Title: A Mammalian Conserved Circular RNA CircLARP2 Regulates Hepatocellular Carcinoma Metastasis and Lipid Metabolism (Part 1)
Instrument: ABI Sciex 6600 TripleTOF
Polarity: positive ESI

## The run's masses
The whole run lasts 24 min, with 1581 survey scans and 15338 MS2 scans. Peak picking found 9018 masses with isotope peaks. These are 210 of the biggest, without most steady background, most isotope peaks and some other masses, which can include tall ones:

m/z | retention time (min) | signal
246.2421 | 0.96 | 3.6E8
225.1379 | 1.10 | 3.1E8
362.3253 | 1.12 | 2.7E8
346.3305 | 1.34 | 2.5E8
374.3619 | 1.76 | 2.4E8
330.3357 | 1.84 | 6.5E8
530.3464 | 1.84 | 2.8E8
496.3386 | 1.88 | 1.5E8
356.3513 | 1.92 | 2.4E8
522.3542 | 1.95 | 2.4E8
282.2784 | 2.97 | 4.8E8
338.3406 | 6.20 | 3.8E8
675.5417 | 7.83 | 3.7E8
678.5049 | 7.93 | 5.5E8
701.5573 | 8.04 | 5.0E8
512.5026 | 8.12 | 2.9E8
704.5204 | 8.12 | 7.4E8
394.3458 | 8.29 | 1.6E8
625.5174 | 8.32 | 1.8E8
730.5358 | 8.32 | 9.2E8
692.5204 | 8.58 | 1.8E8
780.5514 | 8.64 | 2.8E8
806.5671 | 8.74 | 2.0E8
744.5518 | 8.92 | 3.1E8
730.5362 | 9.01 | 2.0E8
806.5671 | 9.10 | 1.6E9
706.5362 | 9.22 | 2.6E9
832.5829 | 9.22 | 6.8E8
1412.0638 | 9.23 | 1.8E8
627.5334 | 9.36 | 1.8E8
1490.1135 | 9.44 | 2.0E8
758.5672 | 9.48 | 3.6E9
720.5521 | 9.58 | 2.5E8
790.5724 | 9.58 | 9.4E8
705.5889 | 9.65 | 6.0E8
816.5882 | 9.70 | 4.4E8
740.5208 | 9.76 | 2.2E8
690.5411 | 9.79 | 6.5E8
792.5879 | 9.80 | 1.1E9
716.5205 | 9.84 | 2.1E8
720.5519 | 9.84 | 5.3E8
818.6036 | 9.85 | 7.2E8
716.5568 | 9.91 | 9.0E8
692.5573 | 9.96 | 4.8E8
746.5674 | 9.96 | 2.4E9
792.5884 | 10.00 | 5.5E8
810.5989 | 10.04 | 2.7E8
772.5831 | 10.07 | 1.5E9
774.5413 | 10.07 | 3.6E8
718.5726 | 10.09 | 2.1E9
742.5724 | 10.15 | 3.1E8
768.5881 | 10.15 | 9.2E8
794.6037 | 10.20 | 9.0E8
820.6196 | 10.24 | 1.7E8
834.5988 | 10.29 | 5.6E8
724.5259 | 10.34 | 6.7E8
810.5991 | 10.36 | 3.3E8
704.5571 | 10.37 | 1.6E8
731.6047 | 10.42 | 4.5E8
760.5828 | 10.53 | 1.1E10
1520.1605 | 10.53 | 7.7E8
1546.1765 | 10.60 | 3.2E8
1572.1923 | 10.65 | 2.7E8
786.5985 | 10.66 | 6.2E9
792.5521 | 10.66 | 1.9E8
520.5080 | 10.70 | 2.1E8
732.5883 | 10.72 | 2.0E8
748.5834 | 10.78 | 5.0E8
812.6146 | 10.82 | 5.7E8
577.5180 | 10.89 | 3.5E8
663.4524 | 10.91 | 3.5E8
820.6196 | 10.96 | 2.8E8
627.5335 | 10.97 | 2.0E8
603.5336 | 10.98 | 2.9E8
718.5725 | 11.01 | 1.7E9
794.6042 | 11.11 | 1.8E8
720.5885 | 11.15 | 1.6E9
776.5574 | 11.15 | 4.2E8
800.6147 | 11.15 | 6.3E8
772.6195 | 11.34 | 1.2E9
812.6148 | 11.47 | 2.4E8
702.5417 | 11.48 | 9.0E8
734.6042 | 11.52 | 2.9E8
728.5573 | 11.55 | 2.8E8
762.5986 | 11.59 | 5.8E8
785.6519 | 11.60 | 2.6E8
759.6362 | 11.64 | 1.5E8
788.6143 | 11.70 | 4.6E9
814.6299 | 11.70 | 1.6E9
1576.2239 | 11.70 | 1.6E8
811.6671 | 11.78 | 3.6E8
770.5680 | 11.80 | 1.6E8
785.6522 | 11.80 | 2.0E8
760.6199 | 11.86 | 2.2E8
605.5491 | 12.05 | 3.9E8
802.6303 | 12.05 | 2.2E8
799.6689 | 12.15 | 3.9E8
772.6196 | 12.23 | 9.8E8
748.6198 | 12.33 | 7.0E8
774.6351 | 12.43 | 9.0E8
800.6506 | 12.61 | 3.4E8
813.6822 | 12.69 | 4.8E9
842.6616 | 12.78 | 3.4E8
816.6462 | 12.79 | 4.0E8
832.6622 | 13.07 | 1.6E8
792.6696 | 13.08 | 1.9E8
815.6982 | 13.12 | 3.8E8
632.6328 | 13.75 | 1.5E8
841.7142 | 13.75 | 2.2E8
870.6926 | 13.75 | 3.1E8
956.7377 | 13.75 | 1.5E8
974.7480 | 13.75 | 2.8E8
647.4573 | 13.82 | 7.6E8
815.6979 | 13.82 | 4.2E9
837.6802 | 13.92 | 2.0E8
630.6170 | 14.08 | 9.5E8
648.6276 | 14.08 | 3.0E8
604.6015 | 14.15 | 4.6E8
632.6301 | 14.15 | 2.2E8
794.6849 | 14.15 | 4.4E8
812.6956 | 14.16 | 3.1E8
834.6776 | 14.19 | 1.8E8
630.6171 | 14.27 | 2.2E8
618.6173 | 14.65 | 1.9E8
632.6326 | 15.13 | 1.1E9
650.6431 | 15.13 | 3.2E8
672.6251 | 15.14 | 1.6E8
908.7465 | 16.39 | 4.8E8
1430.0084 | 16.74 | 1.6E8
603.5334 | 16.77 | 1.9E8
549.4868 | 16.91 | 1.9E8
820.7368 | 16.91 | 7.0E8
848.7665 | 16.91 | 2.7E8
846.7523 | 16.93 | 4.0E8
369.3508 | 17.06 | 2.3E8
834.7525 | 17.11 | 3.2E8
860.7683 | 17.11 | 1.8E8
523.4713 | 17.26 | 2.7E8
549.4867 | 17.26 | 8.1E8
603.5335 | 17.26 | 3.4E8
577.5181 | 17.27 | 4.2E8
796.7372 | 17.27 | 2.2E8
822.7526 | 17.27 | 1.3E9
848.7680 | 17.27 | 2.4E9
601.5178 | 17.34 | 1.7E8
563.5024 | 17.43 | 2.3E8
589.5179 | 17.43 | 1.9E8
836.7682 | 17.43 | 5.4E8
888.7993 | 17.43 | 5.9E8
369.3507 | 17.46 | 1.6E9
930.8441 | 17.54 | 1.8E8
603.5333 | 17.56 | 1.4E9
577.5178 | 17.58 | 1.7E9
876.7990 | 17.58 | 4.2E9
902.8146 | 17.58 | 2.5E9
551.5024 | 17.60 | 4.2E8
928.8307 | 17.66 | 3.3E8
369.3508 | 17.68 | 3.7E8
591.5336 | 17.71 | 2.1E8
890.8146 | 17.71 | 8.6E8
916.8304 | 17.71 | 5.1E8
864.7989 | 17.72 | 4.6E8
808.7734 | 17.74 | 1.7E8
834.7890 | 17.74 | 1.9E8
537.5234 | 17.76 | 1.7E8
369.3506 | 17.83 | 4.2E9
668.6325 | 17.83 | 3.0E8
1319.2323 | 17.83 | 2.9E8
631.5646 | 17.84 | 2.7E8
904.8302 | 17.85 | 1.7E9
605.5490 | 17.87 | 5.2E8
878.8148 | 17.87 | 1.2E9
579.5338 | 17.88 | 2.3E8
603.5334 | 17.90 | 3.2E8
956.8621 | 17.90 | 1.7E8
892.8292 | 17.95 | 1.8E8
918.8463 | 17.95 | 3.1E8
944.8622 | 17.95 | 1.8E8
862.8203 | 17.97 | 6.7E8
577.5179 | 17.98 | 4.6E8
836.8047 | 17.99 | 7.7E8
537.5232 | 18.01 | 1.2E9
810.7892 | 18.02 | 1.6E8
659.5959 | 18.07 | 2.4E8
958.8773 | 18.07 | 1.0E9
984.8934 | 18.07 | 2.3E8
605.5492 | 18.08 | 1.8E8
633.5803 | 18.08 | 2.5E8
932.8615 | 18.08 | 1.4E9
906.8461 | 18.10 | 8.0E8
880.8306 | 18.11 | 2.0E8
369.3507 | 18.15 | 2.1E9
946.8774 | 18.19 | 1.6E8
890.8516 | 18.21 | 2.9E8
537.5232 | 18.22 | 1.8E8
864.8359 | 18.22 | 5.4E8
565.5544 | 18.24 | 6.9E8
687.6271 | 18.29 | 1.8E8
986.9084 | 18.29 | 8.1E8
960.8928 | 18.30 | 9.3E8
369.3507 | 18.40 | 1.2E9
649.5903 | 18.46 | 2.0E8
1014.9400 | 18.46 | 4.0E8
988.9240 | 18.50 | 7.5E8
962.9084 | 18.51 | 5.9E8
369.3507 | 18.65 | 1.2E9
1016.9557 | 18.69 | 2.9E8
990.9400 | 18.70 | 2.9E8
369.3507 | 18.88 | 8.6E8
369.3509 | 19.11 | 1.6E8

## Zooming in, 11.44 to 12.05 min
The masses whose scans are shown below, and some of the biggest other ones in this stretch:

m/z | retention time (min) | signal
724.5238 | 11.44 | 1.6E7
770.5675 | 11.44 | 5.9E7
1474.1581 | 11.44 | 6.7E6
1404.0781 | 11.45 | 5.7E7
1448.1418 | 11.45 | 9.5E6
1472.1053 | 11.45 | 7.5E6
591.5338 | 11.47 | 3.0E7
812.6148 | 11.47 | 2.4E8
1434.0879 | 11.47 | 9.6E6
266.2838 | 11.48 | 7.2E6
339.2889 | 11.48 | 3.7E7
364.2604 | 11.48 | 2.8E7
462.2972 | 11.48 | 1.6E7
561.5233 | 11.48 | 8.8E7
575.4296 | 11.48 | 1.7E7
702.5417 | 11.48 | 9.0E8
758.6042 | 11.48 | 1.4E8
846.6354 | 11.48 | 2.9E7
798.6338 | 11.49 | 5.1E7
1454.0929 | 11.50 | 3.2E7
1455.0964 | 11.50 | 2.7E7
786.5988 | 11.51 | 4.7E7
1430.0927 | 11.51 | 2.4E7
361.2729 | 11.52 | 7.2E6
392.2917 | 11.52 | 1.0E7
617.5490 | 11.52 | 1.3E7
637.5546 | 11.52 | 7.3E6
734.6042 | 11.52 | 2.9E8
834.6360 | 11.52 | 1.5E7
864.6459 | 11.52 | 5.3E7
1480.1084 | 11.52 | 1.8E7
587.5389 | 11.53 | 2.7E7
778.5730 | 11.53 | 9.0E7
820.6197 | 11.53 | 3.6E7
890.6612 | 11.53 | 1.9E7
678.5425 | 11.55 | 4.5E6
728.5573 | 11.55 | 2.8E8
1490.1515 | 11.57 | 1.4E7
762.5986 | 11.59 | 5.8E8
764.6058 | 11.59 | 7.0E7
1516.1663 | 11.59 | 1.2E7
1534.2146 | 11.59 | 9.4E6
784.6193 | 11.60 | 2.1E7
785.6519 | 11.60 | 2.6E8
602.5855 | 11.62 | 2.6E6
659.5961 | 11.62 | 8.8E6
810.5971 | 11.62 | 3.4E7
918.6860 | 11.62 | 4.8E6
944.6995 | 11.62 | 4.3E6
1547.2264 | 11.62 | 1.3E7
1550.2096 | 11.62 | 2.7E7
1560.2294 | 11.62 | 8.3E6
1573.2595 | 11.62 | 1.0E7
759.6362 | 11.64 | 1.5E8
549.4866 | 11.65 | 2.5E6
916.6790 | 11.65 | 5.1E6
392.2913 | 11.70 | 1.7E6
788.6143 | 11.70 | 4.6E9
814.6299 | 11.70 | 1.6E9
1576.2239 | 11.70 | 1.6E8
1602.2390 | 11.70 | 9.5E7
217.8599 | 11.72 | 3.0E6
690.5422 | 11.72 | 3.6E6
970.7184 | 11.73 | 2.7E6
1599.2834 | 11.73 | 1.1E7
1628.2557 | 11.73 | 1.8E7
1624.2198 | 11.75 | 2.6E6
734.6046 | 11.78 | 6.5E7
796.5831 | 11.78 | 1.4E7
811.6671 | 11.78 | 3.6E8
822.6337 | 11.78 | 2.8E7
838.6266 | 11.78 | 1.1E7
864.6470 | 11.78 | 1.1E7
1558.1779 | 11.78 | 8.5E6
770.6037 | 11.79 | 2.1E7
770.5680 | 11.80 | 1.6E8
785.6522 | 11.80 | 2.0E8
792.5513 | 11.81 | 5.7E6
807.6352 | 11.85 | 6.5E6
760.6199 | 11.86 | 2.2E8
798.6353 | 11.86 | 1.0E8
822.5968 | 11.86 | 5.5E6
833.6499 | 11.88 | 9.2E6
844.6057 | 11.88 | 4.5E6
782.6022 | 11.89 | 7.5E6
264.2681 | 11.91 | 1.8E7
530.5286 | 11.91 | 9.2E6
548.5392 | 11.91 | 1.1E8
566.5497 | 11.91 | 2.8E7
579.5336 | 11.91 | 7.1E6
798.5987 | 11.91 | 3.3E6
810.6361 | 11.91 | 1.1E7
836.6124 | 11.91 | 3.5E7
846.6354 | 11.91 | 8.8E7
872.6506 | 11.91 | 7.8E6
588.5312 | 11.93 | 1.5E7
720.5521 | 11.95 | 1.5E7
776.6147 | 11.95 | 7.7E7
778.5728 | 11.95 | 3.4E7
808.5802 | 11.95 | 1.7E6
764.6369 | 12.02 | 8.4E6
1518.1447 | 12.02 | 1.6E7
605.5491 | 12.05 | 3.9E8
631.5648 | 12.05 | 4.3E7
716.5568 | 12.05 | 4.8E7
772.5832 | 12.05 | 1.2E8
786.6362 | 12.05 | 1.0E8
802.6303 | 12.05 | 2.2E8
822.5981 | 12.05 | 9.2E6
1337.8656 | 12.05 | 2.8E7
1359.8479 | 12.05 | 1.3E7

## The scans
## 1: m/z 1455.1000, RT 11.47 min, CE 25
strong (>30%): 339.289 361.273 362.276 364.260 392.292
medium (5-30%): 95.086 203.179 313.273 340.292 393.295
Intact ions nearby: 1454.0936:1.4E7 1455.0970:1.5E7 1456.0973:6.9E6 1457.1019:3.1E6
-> Fragments with one fitting formula: 95.086 C7H11+.

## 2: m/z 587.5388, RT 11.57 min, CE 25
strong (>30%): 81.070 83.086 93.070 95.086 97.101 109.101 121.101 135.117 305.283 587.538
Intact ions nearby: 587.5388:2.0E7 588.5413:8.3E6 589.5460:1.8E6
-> Best ion formula, uncertain: C39H71O3+. Estimated probability 0.53.
Fragment ions:
m/z 81.070 C6H9+
m/z 83.086 C6H11+
m/z 93.070 C7H9+
m/z 95.086 C7H11+
m/z 97.101 C7H13+
m/z 109.101 C8H13+
m/z 121.101 C9H13+
m/z 135.117 C10H15+
m/z 305.283 C21H37O+
m/z 587.538 precursor

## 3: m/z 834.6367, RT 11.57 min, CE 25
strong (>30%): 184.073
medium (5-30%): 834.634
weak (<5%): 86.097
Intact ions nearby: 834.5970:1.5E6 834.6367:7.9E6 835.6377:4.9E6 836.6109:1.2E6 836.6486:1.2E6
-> Ion C49H89NO7P+, likely [M+H]+ of C49H88NO7P; structure open. Estimated probability 0.95.
Fragment ions:
m/z 86.097 C5H12N+
m/z 184.073 C5H15NO4P+
m/z 834.634 precursor

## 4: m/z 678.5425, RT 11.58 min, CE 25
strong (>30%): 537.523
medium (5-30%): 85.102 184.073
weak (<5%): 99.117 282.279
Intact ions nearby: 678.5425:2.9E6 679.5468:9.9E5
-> Composition C37H77NO7P+; not identified further. Estimated probability 0.99. Likely class: Glycerophospholipids.
Fragment ions:
m/z 85.102 C6H13+
m/z 99.117 C7H15+
m/z 184.073 C5H15NO4P+
m/z 282.279 C18H36NO+
m/z 537.523 C35H69O3+

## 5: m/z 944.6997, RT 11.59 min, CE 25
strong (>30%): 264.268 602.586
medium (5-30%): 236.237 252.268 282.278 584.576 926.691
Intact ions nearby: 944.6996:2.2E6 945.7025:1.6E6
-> Likely the lipid Hex2Cer 40:2;O2 (C52H97NO13, [M+H]+). Estimated probability 0.70.
Fragment ions:
m/z 236.237 C16H30N+
m/z 252.268 C17H34N+
m/z 264.268 C18H34N+
m/z 282.278 C18H36NO+
m/z 584.576 C40H74NO+
m/z 602.586 C40H76NO2+
m/z 926.691 C52H96NO12+ (loss of H2O)

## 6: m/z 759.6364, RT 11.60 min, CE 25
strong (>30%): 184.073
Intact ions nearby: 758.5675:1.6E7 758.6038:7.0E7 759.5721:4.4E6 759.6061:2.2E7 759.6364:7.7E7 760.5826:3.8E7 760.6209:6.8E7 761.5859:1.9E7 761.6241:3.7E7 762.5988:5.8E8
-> [M+H]+ of SM 38:1;O2, C43H87N2O6P (rule-based lipid annotation).
Fragment ions:
m/z 184.073 C5H15NO4P+

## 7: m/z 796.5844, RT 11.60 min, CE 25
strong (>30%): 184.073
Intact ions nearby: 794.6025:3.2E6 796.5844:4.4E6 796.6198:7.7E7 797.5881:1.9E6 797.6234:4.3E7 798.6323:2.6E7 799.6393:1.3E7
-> Ion C45H83NO8P+, likely [M+H]+ of C45H82NO8P; structure open. Estimated probability 1.00.
Fragment ions:
m/z 184.073 C5H15NO4P+

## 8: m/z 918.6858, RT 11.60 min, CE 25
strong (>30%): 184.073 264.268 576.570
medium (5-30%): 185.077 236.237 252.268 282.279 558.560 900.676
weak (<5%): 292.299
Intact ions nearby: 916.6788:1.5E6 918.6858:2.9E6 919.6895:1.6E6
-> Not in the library, but it fragments like Hex2Cer 36:2;O2 offset by +30.0470 = +C2H6. Formula C50H95NO13, [M+H]+. The scaffold is a hypothesis.
Fragment ions:
m/z 252.268 C17H34N+
m/z 264.268 C18H34N+
m/z 282.279 C18H36NO+
m/z 558.560 C38H72NO+
m/z 576.570 C38H74NO2+
m/z 900.676 C50H94NO12+ (loss of H2O)

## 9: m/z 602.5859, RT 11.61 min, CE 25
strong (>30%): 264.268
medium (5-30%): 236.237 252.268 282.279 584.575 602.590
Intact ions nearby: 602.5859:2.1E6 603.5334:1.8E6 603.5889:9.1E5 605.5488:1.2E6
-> Elutes with scan 5, which has this ion among its fragments, so it may be a piece formed before the scan. Going by this scan only: Composition C40H76NO2+; not identified further. Estimated probability 1.00.
Fragment ions:
m/z 236.237 C16H30N+
m/z 252.268 C17H34N+
m/z 264.268 C18H34N+
m/z 282.279 C18H36NO+
m/z 584.575 C40H74NO+ (loss of H2O)
m/z 602.590 precursor

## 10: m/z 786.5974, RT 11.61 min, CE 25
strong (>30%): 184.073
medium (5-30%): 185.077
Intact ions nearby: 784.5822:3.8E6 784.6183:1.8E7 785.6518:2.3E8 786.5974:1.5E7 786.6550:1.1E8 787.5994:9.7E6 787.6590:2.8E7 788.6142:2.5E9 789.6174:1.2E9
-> Composition C44H85NO8P+; not identified further. Estimated probability 1.00.
Fragment ions:
m/z 184.073 C5H15NO4P+

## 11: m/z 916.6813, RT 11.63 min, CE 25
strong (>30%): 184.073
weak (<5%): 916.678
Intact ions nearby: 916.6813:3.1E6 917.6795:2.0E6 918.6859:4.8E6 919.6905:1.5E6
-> Ion C54H95NO8P+, likely [M+H]+ of C54H94NO8P; structure open. Estimated probability 0.98.
Fragment ions:
m/z 184.073 C5H15NO4P+
m/z 916.678 precursor

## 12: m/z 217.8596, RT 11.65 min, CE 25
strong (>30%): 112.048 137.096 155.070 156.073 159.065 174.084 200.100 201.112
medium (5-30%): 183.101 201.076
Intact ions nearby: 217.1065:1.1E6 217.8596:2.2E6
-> No confident match or formula.

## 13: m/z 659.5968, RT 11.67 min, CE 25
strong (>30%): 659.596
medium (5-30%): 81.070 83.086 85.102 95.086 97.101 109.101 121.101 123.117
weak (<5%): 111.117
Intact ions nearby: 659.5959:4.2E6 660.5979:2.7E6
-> Best ion formula, uncertain: C43H79O4+.
Fragment ions:
m/z 81.070 C6H9+
m/z 83.086 C6H11+
m/z 85.102 C6H13+
m/z 95.086 C7H11+
m/z 97.101 C7H13+
m/z 109.101 C8H13+
m/z 111.117 C8H15+
m/z 121.101 C9H13+
m/z 123.117 C9H15+
m/z 659.596 precursor

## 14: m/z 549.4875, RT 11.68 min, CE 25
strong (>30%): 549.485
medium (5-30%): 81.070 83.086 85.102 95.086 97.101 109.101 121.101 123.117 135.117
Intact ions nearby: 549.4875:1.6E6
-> Fragments with one fitting formula: 135.117 C10H15+, 123.117 C9H15+, 121.101 C9H13+, 109.101 C8H13+, 97.101 C7H13+, 95.086 C7H11+, 85.102 C6H13+, 83.086 C6H11+, 81.070 C6H9+.

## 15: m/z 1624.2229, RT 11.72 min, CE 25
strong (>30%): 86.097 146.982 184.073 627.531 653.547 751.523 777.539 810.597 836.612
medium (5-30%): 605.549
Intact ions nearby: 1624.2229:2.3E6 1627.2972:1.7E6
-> Best ion formula, uncertain: C92H173N2O16P2+. This ion alone may not settle the call. Much of the strong signal is not assigned to this ion.

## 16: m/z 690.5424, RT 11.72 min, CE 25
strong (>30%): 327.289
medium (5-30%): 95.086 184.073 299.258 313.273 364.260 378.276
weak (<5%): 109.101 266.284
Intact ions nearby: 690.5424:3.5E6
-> Lipid PE O-33:1 (C38H76NO7P, [M+H]+); chains and positions are not fixed. Estimated probability 0.96.
Fragment ions:
m/z 95.086 C7H11+
m/z 109.101 C8H13+
m/z 184.073 C5H15NO4P+
m/z 299.258 C18H35O3+
m/z 313.273 C19H37O3+
m/z 327.289 C20H39O3+
m/z 364.260 C18H39NO4P+
m/z 378.276 C19H41NO4P+

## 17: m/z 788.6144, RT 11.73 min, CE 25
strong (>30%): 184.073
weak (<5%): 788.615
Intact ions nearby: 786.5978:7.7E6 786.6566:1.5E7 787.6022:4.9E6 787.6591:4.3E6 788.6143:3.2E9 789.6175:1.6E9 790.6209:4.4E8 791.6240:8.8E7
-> Ion C44H87NO8P+, likely [M+H]+ of C44H86NO8P; structure open. Estimated probability 0.99.
Fragment ions:
m/z 184.073 C5H15NO4P+
m/z 788.615 precursor

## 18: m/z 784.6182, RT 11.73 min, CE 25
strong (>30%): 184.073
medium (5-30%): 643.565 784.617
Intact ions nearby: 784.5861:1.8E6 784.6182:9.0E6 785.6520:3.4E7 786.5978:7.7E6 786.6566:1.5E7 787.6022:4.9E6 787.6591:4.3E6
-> Ion C45H87NO7P+, likely [M+H]+ of C45H86NO7P; structure open. Estimated probability 0.93.
Fragment ions:
m/z 184.073 C5H15NO4P+
m/z 643.565 C42H75O4+
m/z 784.617 precursor

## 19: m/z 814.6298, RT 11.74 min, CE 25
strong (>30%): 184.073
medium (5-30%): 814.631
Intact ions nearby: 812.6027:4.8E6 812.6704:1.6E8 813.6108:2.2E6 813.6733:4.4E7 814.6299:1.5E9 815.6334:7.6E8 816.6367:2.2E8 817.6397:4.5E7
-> Ion C46H89NO8P+, likely [M+H]+ of C46H88NO8P; structure open. Estimated probability 0.96.
Fragment ions:
m/z 184.073 C5H15NO4P+
m/z 814.631 precursor

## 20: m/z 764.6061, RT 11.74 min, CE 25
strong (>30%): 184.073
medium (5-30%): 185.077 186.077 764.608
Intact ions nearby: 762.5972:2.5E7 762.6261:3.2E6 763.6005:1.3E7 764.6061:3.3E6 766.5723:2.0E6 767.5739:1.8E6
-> Likely the lipid PC 34:0 (C42H84NO8P, [M+H]+). The selected precursor is its M+2 isotope peak. Estimated probability 0.88.

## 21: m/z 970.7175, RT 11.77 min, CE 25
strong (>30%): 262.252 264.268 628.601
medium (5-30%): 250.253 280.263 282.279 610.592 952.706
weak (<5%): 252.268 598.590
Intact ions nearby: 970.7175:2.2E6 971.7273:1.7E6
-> Ion C54H100NO13+, likely [M+H]+ of C54H99NO13; structure open. Estimated probability 0.96. Likely class: Sphingolipids.
Fragment ions:
m/z 250.253 C17H32N+
m/z 252.268 C17H34N+
m/z 262.252 C18H32N+
m/z 264.268 C18H34N+
m/z 282.279 C18H36NO+
m/z 610.592 C42H76NO+
m/z 952.706 C54H98NO12+ (loss of H2O)

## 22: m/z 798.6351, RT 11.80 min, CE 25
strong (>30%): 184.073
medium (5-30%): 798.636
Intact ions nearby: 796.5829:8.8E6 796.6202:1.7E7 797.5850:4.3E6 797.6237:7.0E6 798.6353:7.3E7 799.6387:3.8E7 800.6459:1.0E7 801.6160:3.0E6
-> Ion C46H89NO7P+, likely [M+H]+ of C46H88NO7P; structure open. Estimated probability 0.99.
Fragment ions:
m/z 184.073 C5H15NO4P+
m/z 798.636 precursor

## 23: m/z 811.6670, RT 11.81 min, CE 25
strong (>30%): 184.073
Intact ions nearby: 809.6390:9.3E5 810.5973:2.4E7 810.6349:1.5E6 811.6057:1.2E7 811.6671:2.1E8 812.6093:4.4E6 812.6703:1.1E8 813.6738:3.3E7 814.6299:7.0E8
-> sphingomyelin; SM 42:3;O2; C47H91N2O6P; [M+H]+.
Fragment ions:
m/z 184.073 C5H15NO4P+

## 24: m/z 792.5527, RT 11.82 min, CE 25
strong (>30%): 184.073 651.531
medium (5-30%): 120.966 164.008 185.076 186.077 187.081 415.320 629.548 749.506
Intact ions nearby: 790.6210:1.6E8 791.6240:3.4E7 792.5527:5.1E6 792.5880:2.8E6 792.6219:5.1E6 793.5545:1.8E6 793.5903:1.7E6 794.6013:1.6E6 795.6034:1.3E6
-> Composition C43H80NNaO8P+; not identified further. This ion alone may not settle the call. Estimated probability 0.91.
Fragment ions:
m/z 164.008 C2H8NNaO4P+
m/z 629.548 C39H74NaO4+
m/z 651.531 C41H72NaO4+

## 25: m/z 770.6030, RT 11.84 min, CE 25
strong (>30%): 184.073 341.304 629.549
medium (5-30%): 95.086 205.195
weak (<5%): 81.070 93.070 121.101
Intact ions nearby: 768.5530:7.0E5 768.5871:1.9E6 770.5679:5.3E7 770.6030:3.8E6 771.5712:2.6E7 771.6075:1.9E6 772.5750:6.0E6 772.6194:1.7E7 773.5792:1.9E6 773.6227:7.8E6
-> Ion C44H85NO7P+, likely [M+H]+ of C44H84NO7P; structure open. Estimated probability 0.80. The spectrum may be mixed.
Fragment ions:
m/z 81.070 C6H9+
m/z 93.070 C7H9+
m/z 95.086 C7H11+
m/z 121.101 C9H13+
m/z 184.073 C5H15NO4P+
m/z 205.195 C15H25+
m/z 341.304 C21H41O3+
m/z 629.549 C41H73O4+

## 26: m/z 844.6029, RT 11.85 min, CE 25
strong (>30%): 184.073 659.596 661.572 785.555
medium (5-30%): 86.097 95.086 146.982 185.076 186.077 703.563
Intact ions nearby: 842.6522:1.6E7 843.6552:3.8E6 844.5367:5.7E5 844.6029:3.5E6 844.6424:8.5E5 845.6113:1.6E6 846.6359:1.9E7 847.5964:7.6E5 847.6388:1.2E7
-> Ion C46H87NO10P+, likely [M+H]+ of C46H86NO10P; structure open. Estimated probability 0.98. Likely class: Glycerophospholipids.
Fragment ions:
m/z 86.097 C5H12N+
m/z 95.086 C7H11+
m/z 184.073 C5H15NO4P+
m/z 659.596 C43H79O4+
m/z 703.563 C40H80O7P+
m/z 785.555 C43H80NO9P+•

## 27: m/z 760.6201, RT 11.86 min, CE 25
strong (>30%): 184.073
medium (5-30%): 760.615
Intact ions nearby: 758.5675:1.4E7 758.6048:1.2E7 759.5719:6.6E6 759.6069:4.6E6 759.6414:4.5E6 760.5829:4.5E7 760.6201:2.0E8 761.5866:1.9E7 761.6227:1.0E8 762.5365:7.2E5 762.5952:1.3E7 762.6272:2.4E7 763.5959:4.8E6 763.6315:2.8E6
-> Lipid PC O-35:1 (C43H86NO7P, [M+H]+); chains and positions are not fixed. Estimated probability 0.93.
Fragment ions:
m/z 184.073 C5H15NO4P+
m/z 760.615 precursor

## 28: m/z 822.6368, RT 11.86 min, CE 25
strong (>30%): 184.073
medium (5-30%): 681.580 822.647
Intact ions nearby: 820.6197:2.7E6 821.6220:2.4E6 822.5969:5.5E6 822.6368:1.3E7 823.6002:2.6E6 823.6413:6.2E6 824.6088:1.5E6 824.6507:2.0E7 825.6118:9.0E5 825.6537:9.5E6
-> Lipid PC O-40:5 (C48H88NO7P, [M+H]+); chains and positions are not fixed. Estimated probability 0.99.
Fragment ions:
m/z 184.073 C5H15NO4P+
m/z 822.647 precursor

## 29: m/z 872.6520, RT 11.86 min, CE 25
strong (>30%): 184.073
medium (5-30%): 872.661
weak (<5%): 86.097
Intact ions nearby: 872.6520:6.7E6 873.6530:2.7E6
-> Lipid: PC O-44:8 (C52H90NO7P, [M+H]+).
Fragment ions:
m/z 86.097 C5H12N+
m/z 184.073 C5H15NO4P+
m/z 872.661 precursor

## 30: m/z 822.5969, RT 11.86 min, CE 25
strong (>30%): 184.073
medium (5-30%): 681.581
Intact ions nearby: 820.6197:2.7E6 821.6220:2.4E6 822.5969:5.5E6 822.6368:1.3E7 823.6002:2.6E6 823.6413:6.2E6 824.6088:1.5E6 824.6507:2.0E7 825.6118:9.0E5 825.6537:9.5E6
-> Best ion formula, uncertain: C47H85NO8P+. Estimated probability 0.90. The spectrum may be mixed.
Fragment ions:
m/z 184.073 C5H15NO4P+

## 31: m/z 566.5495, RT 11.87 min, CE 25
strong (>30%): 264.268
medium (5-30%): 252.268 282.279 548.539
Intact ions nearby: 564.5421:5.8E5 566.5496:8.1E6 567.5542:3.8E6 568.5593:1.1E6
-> The fragments point to ceramide: Cer 18:1;O2/18:0, C36H71NO3, [M+H]+.
Fragment ions:
m/z 252.268 C17H34N+
m/z 264.268 C18H34N+
m/z 282.279 C18H36NO+
m/z 548.539 C36H70NO2+ (loss of H2O)

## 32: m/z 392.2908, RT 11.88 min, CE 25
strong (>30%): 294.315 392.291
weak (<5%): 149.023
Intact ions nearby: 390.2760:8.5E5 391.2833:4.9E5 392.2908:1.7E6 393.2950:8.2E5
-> Composition C20H43NO4P+; not identified further. Possibly formed in the source. Estimated probability 0.92.
Fragment ions:
m/z 294.315 C20H40N+ (loss of H3PO4)
m/z 392.291 precursor

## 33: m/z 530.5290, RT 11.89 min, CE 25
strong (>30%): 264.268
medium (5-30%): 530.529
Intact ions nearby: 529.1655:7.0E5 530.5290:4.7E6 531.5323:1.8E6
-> Comes out with scan 31, and the two masses fit one molecule, C36H71NO3, as [M+H]+ there and [M+H-2H2O]+ here. So this ion is probably C36H68NO+.
Fragment ions:
m/z 264.268 C18H34N+
m/z 530.529 precursor

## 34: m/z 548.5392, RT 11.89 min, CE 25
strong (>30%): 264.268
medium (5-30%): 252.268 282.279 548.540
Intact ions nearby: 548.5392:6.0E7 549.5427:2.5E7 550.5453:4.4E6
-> Appears at about the same time as scan 31, and together they fit one molecule, C36H71NO3, as [M+H]+ there and [M+H-H2O]+ here. Fragments are those of a ceramide. Mass fits Cer 18:1;O2/18:0, C36H71NO3, as [M+H-H2O]+. Double-bond positions are not determined.
Fragment ions:
m/z 252.268 C17H34N+
m/z 264.268 C18H34N+
m/z 282.279 C18H36NO+
m/z 548.540 precursor

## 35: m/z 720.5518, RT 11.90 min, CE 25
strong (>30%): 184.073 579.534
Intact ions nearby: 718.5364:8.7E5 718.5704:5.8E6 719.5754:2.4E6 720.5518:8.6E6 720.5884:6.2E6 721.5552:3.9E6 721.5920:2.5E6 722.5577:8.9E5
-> Composition C39H79NO8P+; not identified further. Estimated probability 0.99. Likely class: Glycerophospholipids.
Fragment ions:
m/z 184.073 C5H15NO4P+
m/z 579.534 C37H71O4+

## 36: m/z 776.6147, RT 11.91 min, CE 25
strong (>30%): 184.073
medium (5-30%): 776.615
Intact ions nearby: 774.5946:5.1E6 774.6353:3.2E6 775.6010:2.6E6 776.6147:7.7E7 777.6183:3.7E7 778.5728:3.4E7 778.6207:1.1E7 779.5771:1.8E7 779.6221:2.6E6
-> Lipid PC 35:0 (C43H86NO8P, [M+H]+); chains and positions are not fixed. Estimated probability 1.00.
Fragment ions:
m/z 184.073 C5H15NO4P+
m/z 776.615 precursor

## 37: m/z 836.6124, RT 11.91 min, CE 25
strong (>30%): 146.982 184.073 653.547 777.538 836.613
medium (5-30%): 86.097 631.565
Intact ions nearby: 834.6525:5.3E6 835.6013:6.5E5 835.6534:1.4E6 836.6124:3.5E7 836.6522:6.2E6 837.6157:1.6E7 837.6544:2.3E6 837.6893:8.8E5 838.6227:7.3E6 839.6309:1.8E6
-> Lipid PC 38:2 (C46H88NO8P, [M+Na]+); chains and positions are not fixed. This ion alone may not settle the call. Estimated probability 0.92.
Fragment ions:
m/z 86.097 C5H12N+
m/z 146.982 C2H5NaO4P+
m/z 836.613 precursor

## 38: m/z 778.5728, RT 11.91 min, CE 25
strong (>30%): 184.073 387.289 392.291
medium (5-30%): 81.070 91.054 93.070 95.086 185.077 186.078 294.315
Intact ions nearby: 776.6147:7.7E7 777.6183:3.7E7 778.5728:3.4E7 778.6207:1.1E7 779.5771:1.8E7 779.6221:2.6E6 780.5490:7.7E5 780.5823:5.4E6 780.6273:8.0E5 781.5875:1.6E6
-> Ion C45H81NO7P+, likely [M+H]+ of C45H80NO7P; structure open. Estimated probability 0.93. Likely class: Glycerophospholipids.
Fragment ions:
m/z 81.070 C6H9+
m/z 91.054 C7H7+
m/z 93.070 C7H9+
m/z 95.086 C7H11+
m/z 184.073 C5H15NO4P+
m/z 294.315 C20H40N+
m/z 387.289 C25H39O3+
m/z 392.291 C20H43NO4P+

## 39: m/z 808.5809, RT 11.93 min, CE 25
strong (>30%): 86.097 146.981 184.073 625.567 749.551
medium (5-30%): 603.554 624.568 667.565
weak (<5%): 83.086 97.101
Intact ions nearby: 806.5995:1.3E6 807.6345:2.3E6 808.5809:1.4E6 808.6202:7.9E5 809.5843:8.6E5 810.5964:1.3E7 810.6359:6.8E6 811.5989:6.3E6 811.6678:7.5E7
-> Composition C44H84NNaO8P+; not identified further. This ion alone may not settle the call. Estimated probability 0.98.
Fragment ions:
m/z 83.086 C6H11+
m/z 86.097 C5H12N+
m/z 97.101 C7H13+
m/z 146.981 C2H5NaO4P+
m/z 624.568 C40H75NNaO2+
m/z 749.551 C44H78O7P+

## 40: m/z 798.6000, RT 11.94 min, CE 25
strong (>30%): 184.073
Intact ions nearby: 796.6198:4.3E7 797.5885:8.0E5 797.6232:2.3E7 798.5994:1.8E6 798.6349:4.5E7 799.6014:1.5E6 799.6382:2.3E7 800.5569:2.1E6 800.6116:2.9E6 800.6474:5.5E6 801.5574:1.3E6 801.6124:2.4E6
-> Ion C45H85NO8P+, likely [M+H]+ of C45H84NO8P; structure open. Estimated probability 0.99.
Fragment ions:
m/z 184.073 C5H15NO4P+

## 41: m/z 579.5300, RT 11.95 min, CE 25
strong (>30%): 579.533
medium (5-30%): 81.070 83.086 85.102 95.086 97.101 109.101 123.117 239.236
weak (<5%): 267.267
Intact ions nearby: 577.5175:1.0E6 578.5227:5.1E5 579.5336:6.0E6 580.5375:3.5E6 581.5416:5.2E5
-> Fragments with one fitting formula: 123.117 C9H15+, 109.101 C8H13+, 97.101 C7H13+, 95.086 C7H11+, 85.102 C6H13+, 83.086 C6H11+, 81.070 C6H9+.

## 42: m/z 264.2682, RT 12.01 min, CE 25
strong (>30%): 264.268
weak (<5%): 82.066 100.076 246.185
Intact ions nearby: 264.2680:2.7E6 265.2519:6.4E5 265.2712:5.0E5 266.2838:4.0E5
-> Composition C18H34N+; not identified further. Possibly formed in the source.

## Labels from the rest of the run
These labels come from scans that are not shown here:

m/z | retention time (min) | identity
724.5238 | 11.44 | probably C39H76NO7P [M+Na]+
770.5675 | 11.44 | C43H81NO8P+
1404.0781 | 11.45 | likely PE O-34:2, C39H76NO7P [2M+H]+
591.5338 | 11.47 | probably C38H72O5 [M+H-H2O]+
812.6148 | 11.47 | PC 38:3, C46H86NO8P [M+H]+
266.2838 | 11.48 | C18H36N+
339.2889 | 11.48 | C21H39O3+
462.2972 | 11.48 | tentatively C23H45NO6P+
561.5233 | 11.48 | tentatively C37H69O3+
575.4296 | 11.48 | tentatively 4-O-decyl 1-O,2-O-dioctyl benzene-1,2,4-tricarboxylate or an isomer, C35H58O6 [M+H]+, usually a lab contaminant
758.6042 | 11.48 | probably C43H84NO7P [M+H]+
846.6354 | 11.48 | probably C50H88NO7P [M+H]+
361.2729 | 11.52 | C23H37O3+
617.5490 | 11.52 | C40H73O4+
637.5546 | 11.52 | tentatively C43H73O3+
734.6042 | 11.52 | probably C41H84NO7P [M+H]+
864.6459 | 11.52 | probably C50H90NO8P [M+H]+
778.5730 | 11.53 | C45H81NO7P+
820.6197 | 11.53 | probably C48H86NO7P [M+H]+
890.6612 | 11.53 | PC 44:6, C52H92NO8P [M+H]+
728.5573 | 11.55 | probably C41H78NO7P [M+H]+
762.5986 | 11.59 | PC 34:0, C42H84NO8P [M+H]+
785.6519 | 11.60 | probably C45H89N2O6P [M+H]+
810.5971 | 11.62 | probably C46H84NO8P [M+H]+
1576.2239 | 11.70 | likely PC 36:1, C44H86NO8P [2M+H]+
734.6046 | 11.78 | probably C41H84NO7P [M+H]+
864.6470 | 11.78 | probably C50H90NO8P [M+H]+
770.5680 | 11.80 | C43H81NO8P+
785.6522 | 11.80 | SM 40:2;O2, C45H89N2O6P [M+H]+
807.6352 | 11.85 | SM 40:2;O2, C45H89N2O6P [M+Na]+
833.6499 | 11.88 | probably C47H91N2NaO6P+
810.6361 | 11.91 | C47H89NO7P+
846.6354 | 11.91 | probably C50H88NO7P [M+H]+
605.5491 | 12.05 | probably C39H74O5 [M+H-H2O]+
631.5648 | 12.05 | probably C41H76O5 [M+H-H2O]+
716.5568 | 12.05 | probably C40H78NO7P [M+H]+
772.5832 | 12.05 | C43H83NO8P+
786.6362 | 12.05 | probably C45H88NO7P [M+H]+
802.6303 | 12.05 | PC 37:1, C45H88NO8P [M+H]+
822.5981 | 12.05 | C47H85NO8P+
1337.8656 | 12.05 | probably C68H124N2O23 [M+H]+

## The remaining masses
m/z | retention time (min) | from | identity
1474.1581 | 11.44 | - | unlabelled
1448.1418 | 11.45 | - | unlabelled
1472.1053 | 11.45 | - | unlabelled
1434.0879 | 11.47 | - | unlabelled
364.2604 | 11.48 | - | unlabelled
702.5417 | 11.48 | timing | probably [M+H]+ of the molecule that gives 1404.0781 (likely PE O-34:2)
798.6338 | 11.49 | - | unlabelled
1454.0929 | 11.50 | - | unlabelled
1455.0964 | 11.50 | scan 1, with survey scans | probably an isotope peak of 1454.0929
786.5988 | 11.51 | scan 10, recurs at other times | C44H85NO8P+ (perhaps background, or a peak's tail)
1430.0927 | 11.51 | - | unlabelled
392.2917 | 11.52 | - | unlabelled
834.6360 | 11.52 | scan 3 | probably C49H88NO7P [M+H]+
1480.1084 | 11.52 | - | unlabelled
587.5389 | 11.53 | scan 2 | tentatively C39H71O3+
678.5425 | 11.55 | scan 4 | C37H77NO7P+
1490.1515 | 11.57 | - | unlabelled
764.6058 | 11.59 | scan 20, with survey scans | probably an isotope peak of 762.5986
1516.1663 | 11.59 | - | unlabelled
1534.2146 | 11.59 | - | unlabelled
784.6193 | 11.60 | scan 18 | probably C45H86NO7P [M+H]+
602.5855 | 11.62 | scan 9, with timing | C40H76NO2+, probably an in-source fragment of the molecule that gives 944.6995 (likely Hex2Cer 40:2;O2)
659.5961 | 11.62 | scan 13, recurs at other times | tentatively C43H79O4+ (perhaps background, or a peak's tail)
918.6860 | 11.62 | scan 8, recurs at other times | probably C50H95NO13 [M+H]+ (perhaps background, or a peak's tail)
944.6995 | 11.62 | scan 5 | likely Hex2Cer 40:2;O2, C52H97NO13 [M+H]+
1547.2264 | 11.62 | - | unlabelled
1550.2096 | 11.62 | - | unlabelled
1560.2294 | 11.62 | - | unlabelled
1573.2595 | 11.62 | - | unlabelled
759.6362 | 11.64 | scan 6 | SM 38:1;O2, C43H87N2O6P [M+H]+
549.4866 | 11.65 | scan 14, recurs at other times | unlabelled (perhaps background, or a peak's tail)
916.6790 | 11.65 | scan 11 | probably C54H94NO8P [M+H]+
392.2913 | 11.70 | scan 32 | probably C20H43NO4P+
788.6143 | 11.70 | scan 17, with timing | probably [M+H]+ of the molecule that gives 1576.2239 (likely PC 36:1)
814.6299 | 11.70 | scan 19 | probably C46H88NO8P [M+H]+
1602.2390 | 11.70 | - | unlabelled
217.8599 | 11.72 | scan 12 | unlabelled
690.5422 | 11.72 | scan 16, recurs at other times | PE O-33:1, C38H76NO7P [M+H]+ (perhaps background, or a peak's tail)
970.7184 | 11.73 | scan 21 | probably C54H99NO13 [M+H]+
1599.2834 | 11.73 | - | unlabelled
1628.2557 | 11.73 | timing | probably [2M+H]+ of the molecule that gives 814.6299 (C46H88NO8P)
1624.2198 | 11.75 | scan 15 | tentatively C92H173N2O16P2+ (the spectrum may be mixed)
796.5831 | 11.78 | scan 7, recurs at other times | probably C45H82NO8P [M+H]+ (perhaps background, or a peak's tail)
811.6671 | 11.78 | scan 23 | SM 42:3;O2, C47H91N2O6P [M+H]+
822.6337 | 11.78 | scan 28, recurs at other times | PC O-40:5, C48H88NO7P [M+H]+ (perhaps background, or a peak's tail)
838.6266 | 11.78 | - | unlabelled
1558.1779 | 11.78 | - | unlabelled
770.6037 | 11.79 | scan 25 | probably C44H84NO7P [M+H]+ (the spectrum may be mixed)
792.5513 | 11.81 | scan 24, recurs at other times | probably C43H80NNaO8P+ (perhaps background, or a peak's tail)
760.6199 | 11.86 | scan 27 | PC O-35:1, C43H86NO7P [M+H]+
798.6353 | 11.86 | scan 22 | probably C46H88NO7P [M+H]+
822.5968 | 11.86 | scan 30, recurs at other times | tentatively C47H85NO8P+ (the spectrum may be mixed) (perhaps background, or a peak's tail)
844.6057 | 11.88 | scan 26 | probably C46H86NO10P [M+H]+
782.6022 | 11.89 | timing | probably [M+Na]+ of the molecule that gives 760.6199 (PC O-35:1)
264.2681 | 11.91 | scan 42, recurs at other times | probably C18H34N+ (perhaps background, or a peak's tail)
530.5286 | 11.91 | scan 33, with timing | probably [M+H-2H2O]+ of the molecule that gives 566.5497 (Cer 18:1;O2/18:0)
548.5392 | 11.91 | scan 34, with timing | probably [M+H-H2O]+ of the molecule that gives 566.5497 (Cer 18:1;O2/18:0)
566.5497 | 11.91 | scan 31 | Cer 18:1;O2/18:0, C36H71NO3 [M+H]+
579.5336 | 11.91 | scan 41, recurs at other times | unlabelled (perhaps background, or a peak's tail)
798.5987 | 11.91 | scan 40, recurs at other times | probably C45H84NO8P [M+H]+ (perhaps background, or a peak's tail)
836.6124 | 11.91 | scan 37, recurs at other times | likely PC 38:2, C46H88NO8P [M+Na]+ (perhaps background, or a peak's tail)
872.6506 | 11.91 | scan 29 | PC O-44:8, C52H90NO7P [M+H]+
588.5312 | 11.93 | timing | probably [M+Na]+ of the molecule that gives 566.5497 (Cer 18:1;O2/18:0)
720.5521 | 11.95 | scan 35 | C39H79NO8P+
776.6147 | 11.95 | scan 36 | PC 35:0, C43H86NO8P [M+H]+
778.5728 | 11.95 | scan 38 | probably C45H80NO7P [M+H]+
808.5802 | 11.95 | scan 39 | probably C44H84NNaO8P+
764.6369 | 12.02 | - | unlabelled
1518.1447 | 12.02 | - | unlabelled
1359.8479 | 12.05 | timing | probably [M+Na]+ of the molecule that gives 1337.8656 (C68H124N2O23)

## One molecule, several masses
- At 11.45 min, 2 masses probably come from one molecule, likely PE O-34:2 (C39H76NO7P): 1404.0781 [2M+H]+ and 702.5417 [M+H]+.
- At 11.62 min, 2 masses probably come from one molecule, likely Hex2Cer 40:2;O2 (C52H97NO13): 944.6995 [M+H]+ and 602.5855 fragment.
- At 11.70 min, 2 masses probably come from one molecule, likely PC 36:1 (C44H86NO8P): 1576.2239 [2M+H]+ and 788.6143 [M+H]+.
- At 11.70 min, 2 masses probably come from one molecule, C46H88NO8P: 814.6299 [M+H]+ and 1628.2557 [2M+H]+.
- At 11.86 min, 2 masses probably come from one molecule, PC O-35:1 (C43H86NO7P): 760.6199 [M+H]+ and 782.6022 [M+Na]+.
- At 11.91 min, 4 masses probably come from one molecule, Cer 18:1;O2/18:0 (C36H71NO3): 566.5497 [M+H]+, 588.5312 [M+Na]+, 548.5392 [M+H-H2O]+ and 530.5286 [M+H-2H2O]+.
- At 12.05 min, 2 masses probably come from one molecule, C68H124N2O23: 1337.8656 [M+H]+ and 1359.8479 [M+Na]+.